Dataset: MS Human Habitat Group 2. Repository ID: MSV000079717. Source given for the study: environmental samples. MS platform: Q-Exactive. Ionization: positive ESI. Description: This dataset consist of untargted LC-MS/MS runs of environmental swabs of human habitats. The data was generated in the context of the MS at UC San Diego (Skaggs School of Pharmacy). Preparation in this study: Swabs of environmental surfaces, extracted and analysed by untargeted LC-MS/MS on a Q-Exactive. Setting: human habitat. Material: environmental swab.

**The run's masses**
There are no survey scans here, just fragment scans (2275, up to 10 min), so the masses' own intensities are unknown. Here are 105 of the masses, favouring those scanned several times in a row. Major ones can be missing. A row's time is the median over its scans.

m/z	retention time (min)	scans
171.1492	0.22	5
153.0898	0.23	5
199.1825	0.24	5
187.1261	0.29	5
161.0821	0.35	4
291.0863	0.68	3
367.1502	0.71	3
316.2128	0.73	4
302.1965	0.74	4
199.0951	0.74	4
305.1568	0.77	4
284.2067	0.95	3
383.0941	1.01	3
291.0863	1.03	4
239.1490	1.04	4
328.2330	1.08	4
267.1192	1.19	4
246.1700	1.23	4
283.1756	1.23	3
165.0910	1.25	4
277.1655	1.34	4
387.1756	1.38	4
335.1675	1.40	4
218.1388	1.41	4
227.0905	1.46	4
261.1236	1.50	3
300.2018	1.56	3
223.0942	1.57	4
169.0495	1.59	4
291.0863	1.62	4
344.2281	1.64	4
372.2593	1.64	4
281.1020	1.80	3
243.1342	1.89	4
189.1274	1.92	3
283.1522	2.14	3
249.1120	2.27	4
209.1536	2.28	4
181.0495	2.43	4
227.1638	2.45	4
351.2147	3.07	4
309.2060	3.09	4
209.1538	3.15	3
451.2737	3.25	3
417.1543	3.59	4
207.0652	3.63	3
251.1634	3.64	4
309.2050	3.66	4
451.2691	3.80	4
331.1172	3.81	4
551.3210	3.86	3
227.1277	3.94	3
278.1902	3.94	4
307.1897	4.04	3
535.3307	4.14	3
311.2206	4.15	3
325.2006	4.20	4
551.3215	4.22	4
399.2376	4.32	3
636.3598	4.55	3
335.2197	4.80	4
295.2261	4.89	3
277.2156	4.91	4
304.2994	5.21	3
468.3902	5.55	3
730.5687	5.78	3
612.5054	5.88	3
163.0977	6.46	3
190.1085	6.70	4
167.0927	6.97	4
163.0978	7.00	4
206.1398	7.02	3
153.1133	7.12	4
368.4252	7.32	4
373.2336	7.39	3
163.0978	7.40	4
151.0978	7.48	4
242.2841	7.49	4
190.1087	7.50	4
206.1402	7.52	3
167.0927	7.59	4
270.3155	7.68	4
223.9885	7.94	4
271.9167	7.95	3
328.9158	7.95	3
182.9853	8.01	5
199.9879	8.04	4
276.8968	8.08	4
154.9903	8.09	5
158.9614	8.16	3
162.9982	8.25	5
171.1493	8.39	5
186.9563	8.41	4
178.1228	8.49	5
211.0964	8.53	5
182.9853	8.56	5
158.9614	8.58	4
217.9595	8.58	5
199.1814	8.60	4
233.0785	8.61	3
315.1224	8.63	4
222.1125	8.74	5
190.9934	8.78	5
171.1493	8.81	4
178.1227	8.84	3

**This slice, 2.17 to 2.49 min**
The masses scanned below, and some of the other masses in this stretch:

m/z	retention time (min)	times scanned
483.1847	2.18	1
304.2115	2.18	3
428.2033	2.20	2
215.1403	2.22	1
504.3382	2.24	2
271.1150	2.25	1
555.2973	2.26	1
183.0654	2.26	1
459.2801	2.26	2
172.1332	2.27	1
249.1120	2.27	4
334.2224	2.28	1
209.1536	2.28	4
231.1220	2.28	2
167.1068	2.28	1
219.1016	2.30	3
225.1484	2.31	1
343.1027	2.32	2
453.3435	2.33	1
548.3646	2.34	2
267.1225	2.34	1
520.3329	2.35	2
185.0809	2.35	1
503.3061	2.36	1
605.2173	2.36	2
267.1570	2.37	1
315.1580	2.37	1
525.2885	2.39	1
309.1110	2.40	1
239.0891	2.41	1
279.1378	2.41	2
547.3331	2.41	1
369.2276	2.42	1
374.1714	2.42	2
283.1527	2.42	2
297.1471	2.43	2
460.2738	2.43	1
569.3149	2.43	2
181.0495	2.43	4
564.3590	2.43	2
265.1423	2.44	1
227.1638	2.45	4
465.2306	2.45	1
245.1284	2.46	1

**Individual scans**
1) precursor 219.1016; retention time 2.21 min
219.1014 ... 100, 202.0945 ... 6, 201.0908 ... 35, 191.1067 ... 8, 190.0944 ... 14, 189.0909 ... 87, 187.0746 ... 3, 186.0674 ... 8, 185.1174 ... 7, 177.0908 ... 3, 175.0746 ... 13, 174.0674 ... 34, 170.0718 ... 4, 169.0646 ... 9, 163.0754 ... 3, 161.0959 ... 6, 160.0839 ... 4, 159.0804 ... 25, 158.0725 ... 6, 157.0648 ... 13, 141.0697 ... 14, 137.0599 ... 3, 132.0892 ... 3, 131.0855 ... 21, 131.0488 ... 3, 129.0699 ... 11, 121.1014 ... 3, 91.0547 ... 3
Ion formula C13H15O3+; adduct and structure open.

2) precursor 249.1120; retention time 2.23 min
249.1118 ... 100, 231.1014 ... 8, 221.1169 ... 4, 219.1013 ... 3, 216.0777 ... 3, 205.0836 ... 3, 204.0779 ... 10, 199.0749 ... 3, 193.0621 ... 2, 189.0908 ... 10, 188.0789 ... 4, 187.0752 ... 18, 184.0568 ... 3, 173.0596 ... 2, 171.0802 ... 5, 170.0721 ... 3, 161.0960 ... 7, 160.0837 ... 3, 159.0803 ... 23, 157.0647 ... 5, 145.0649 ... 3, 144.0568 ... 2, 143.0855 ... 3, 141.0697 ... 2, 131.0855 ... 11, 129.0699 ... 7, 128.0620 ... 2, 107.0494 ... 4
Ion formula C14H17O4+; adduct and structure open.

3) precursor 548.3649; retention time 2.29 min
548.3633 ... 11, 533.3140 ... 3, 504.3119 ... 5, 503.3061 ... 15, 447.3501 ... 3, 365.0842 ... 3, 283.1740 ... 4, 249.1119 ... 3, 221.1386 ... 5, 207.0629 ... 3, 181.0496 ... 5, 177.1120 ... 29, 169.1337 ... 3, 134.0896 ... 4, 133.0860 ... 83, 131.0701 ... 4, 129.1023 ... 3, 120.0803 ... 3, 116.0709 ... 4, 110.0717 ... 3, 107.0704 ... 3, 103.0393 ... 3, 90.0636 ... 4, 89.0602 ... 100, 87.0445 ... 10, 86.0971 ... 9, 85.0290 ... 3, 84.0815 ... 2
Likely formula C24H50O12 ([M+NH4]+, ion C24H54NO12+).
Candidates for C24H50O12 [M+NH4]+, with the chance of each:
CCOCCOCCOCCOCCOCCOCCOCCOCCOCCOCCOCCO (in silico) 13%
none of these 87%

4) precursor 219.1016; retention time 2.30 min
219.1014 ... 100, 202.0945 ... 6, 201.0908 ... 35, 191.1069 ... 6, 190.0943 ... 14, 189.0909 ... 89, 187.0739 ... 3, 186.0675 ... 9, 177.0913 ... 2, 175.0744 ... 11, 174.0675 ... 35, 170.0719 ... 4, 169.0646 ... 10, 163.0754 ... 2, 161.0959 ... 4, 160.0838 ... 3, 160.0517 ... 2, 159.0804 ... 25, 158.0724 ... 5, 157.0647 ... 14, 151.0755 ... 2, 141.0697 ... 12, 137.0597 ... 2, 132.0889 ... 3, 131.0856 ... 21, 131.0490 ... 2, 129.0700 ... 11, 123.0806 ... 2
Ion formula C13H15O3+; adduct and structure open.

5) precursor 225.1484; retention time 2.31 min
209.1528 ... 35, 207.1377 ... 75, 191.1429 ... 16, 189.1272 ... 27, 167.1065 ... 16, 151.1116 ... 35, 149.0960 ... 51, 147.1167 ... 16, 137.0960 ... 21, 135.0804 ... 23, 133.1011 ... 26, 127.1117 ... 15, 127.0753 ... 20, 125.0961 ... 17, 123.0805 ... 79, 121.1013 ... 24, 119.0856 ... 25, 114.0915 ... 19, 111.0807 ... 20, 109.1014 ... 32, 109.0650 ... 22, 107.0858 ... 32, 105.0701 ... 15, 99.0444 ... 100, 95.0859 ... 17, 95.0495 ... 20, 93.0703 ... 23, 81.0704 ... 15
Likely formula C13H20O3 ([M+H]+, ion C13H21O3+).

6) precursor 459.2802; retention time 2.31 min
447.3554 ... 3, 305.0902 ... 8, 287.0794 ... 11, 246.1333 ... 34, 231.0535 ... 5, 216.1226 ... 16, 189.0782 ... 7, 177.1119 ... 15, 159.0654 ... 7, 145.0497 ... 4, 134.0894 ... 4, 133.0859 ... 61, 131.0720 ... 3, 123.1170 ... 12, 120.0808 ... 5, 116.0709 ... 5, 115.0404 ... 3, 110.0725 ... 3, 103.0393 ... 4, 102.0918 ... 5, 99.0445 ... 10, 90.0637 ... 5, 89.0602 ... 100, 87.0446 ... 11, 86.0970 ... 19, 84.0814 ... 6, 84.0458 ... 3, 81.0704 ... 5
Low-mass fragments fit 123.1170 C9H15+, 99.0445 C5H7O2+, 89.0602 C4H9O2+, 87.0446 C4H7O2+, 86.0970 C5H12N+.

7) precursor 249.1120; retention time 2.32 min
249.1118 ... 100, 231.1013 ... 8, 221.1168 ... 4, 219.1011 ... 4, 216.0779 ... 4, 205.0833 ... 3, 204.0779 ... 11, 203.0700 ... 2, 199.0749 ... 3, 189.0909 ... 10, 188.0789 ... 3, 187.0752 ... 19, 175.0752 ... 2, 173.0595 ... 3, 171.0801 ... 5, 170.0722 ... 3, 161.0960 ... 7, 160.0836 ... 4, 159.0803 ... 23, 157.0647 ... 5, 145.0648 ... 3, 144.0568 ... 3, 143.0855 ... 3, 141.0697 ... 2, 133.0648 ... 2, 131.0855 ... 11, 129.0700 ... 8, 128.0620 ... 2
Ion formula C14H17O4+; adduct and structure open.

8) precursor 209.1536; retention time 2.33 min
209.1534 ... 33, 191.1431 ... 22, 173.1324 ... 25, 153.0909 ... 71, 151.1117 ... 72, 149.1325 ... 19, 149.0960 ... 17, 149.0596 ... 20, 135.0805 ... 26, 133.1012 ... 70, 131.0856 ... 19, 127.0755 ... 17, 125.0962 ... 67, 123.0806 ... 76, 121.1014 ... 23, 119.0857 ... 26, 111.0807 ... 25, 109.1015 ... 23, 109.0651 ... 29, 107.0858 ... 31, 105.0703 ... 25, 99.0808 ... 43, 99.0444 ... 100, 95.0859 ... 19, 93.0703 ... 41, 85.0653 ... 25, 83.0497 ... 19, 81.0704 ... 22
Formula only (level 4): ion C13H21O2+; adduct uncertain.

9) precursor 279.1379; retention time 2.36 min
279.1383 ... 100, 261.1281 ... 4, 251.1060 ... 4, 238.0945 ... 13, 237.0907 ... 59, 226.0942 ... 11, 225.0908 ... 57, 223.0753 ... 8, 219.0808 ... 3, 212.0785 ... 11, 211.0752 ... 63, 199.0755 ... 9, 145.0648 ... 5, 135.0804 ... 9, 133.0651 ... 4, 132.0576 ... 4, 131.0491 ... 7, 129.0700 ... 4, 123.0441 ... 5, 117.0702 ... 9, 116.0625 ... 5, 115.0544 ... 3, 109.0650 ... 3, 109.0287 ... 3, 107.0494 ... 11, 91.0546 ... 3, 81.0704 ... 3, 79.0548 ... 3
Ion formula C19H19O2+; adduct and structure open.

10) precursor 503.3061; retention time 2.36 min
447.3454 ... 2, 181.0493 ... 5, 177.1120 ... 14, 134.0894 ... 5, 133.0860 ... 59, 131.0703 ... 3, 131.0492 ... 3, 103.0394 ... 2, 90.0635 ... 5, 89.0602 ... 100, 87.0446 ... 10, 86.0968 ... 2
Putatively undecaethylene glycol (C22H46O12, [M+H]+): OCCOCCOCCOCCOCCOCCOCCOCCOCCOCCOCCO

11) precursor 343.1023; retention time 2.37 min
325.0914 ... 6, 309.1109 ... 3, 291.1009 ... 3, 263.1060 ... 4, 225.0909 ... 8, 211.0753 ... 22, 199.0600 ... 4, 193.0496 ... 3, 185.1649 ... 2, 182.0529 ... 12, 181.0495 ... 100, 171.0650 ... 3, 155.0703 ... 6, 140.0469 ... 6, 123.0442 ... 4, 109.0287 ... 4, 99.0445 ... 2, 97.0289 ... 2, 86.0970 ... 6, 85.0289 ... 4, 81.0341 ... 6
Tentatively COc1cc(C(=O)OCC2OC(O)C(O)C(O)C2O)cc(OC)c1O or a related isomer (C15H20O10, [M+H-H2O]+).
Candidates for C15H20O10 [M+H-H2O]+, with the chance of each:
COc1cc(C(=O)OCC2OC(O)C(O)C(O)C2O)cc(OC)c1O 38%
Benzoic acid + 1O, 2MeO, O-Hex, COc1cc(C(=O)OC2OC(CO)C(O)C(O)C2O)cc(OC)c1O 6%
none of these 56%

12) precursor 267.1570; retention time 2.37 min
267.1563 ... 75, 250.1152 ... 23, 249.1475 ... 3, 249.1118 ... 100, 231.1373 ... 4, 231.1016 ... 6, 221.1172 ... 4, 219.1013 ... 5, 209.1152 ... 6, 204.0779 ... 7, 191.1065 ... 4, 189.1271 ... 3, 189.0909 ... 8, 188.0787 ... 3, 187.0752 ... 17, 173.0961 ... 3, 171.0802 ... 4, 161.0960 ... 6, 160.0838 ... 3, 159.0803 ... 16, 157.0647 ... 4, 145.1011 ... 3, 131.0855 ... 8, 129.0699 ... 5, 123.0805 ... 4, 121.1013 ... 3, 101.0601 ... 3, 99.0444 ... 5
Tentative composition C13H24NaO4+. This ion alone may not settle the call. Some main peaks are unassigned, so the spectrum may be mixed.

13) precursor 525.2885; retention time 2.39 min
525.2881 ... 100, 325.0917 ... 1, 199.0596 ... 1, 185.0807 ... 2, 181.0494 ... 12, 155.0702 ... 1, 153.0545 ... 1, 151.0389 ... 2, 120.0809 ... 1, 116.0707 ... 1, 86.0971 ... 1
Elutes with scan 10, and together they fit one molecule, C22H46O12, as [M+H]+ there and [M+Na]+ here. [M+Na]+ of C22H46O12, probably undecaethylene glycol, OCCOCCOCCOCCOCCOCCOCCOCCOCCOCCOCCO. This ion alone may not settle the call.

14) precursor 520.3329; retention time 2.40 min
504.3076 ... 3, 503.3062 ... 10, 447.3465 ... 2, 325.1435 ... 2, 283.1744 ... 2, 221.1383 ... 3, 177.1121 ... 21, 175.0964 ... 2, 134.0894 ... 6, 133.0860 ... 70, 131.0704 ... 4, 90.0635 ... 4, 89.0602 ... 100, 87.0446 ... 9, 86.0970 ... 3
Elutes with scan 10, and together they fit one molecule, C22H46O12, as [M+H]+ there and [M+NH4]+ here. C22H46O12, seen as [M+NH4]+. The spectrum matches undecaethylene glycol, C(COCCOCCO)OCCOCCOCCOCCOCCOCCOCCOCCO (MSI level 2).

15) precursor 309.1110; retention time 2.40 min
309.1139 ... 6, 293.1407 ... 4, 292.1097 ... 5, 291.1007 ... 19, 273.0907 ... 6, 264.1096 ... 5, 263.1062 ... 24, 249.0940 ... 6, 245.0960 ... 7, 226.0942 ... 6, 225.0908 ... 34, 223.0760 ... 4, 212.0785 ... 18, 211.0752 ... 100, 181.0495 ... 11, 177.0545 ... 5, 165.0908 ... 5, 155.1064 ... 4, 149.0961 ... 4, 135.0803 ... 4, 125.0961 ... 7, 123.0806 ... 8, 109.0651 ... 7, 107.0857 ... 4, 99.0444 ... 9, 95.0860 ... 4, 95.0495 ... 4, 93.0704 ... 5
Tentative composition C19H17O4+.
Candidates for C19H16O4 [M+H]+, with the chance of each:
O=C1C=Cc2ccc(O)c(c2)-c2cc(ccc2O)CCC(=O)C1 (in silico) 7%
O=C1C=CC(=O)Cc2ccc(O)c(c2)-c2cc(ccc2O)CC1 (in silico) 4%
none of these 89%

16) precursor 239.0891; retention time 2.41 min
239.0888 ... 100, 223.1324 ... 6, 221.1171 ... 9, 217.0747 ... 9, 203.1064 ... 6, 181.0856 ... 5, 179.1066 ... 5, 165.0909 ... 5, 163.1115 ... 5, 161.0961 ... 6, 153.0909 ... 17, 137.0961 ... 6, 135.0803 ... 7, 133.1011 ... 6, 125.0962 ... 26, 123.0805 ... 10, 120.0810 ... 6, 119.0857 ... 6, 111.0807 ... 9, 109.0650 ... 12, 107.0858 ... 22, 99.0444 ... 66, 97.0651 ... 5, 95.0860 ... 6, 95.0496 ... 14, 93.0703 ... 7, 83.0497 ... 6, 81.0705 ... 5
Likely formula C10H16O5 ([M+Na]+, ion C10H16NaO5+).

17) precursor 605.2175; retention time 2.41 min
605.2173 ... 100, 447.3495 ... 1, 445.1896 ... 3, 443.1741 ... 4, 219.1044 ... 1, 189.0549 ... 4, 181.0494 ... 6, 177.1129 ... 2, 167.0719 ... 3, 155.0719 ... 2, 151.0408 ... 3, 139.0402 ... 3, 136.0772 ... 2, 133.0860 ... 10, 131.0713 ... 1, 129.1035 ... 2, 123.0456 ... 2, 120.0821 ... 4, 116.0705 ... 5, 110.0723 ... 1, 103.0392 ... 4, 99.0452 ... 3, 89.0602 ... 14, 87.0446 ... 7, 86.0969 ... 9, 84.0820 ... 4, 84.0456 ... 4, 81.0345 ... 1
Low-mass fragments fit 133.0860 C6H13O3+, 116.0705 C5H10NO2+, 89.0602 C4H9O2+, 87.0446 C4H7O2+, 86.0969 C5H12N+.

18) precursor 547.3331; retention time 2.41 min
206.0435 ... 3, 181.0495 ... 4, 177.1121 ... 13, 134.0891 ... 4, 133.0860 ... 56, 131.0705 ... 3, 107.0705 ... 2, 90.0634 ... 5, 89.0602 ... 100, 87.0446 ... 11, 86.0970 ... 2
[M+H]+ of C24H50O13, probably dodecaethylene glycol, OCCOCCOCCOCCOCCOCCOCCOCCOCCOCCOCCOCCO.
Candidates for C24H50O13 [M+H]+, with the chance of each:
dodecaethylene glycol, OCCOCCOCCOCCOCCOCCOCCOCCOCCOCCOCCOCCO 83%
none of these 17%

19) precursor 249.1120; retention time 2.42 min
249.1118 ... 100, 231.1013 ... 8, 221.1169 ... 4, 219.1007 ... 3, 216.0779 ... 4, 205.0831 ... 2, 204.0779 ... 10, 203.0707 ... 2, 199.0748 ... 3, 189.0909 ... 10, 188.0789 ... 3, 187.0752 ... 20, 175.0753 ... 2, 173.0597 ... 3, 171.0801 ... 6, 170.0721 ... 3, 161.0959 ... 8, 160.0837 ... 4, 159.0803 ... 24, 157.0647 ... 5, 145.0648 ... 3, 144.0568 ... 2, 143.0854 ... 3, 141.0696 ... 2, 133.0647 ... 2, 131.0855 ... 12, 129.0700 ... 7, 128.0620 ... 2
Ion formula C14H17O4+; adduct and structure open.

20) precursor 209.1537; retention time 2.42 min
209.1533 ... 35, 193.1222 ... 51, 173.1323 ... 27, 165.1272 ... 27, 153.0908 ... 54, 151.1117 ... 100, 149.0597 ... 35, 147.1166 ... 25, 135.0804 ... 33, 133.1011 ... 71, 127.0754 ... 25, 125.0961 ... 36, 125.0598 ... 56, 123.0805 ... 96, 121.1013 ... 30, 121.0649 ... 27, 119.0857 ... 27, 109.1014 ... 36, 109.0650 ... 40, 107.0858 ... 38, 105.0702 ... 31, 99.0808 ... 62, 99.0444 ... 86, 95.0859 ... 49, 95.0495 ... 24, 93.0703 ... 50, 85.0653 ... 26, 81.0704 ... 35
Ion formula C13H21O2+; adduct and structure open.

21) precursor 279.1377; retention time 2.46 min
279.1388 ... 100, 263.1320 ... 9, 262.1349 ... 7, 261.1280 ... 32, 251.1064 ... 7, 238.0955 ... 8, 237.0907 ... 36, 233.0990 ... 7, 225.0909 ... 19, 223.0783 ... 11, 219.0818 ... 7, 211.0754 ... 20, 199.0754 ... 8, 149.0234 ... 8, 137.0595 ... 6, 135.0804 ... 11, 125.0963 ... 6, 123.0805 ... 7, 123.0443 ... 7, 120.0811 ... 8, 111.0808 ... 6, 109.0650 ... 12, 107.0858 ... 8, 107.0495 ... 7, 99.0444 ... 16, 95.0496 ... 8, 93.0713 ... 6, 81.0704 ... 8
Candidate ion formulas, none certain: C19H19O2+, score 0.70; C11H23N2O4S+, score 0.29. Neutral losses: H2O to 261.1280, C2H4 to 251.1064, C3H6 to 237.0907, C5H8 to 211.0754. Low-mass fragments fit 109.0650 C7H9O+, 107.0858 C8H11+, 99.0444 C5H7O2+, 95.0496 C6H7O+.

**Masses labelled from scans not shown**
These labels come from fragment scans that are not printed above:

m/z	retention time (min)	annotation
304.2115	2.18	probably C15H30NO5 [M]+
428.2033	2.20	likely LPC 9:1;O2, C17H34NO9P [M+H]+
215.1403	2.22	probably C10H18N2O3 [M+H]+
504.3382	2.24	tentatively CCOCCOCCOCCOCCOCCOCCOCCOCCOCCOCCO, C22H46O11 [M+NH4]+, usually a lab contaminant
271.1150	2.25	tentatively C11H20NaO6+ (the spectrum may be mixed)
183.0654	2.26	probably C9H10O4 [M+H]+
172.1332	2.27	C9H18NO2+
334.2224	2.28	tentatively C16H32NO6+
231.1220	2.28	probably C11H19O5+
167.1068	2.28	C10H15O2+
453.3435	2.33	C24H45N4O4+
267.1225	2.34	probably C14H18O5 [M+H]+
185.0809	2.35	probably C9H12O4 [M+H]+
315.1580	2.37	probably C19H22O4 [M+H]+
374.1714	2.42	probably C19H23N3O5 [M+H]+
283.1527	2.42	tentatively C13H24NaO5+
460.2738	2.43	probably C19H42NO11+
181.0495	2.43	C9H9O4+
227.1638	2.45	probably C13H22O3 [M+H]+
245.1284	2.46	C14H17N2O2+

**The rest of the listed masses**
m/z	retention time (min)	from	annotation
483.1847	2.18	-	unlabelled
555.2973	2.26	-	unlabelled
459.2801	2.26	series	probably a PEG-type polymer or detergent, in a series 44.026 Da apart in neutral mass
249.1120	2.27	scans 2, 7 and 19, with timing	probably [M+H-H2O]+ of the molecule that gives 267.1225 (C14H18O5)
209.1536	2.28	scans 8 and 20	C13H21O2+
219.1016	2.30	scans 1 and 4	C13H15O3+
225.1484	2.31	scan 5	probably C13H20O3 [M+H]+
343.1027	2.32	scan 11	tentatively COc1cc(C(=O)OCC2OC(O)C(O)C(O)C2O)cc(OC)c1O or an isomer, C15H20O10 [M+H-H2O]+
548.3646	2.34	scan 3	probably C24H50O12 [M+NH4]+, in a PEG-type series, so probably a contaminant
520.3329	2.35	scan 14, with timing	probably [M+NH4]+ of the molecule that gives 503.3061 (putatively undecaethylene glycol), usually a lab contaminant
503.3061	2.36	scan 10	putatively undecaethylene glycol, C22H46O12 [M+H]+, usually a lab contaminant
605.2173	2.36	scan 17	unlabelled
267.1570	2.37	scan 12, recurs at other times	tentatively C13H24NaO4+ (the spectrum may be mixed) (perhaps background, or a peak's tail)
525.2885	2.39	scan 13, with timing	probably [M+Na]+ of the molecule that gives 503.3061 (putatively undecaethylene glycol), usually a lab contaminant
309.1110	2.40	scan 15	tentatively C19H17O4+
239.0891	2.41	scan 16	probably C10H16O5 [M+Na]+
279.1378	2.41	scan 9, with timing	probably [M+H-2H2O]+ of the molecule that gives 315.1580 (C19H22O4)
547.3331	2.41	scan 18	likely dodecaethylene glycol, C24H50O13 [M+H]+, usually a lab contaminant
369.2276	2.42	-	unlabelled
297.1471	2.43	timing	probably [M+H-H2O]+ of the molecule that gives 315.1580 (C19H22O4)
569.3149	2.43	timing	probably [M+Na]+ of the molecule that gives 547.3331 (likely dodecaethylene glycol), usually a lab contaminant
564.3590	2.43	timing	probably [M+NH4]+ of the molecule that gives 547.3331 (likely dodecaethylene glycol), usually a lab contaminant
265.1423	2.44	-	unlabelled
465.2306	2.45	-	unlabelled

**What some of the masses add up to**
- At 2.34 min, 2 masses probably come from one molecule, C14H18O5: 267.1225 [M+H]+ and 249.1120 [M+H-H2O]+.
- At 2.36 min, 3 masses probably come from one molecule, putatively undecaethylene glycol (C22H46O12), usually a lab contaminant: 503.3061 [M+H]+, 525.2885 [M+Na]+ and 520.3329 [M+NH4]+.
- At 2.37 min, 3 masses probably come from one molecule, C19H22O4: 315.1580 [M+H]+, 297.1471 [M+H-H2O]+ and 279.1378 [M+H-2H2O]+.
- At 2.41 min, 3 masses probably come from one molecule, likely dodecaethylene glycol (C24H50O13), usually a lab contaminant: 547.3331 [M+H]+, 569.3149 [M+Na]+ and 564.3590 [M+NH4]+.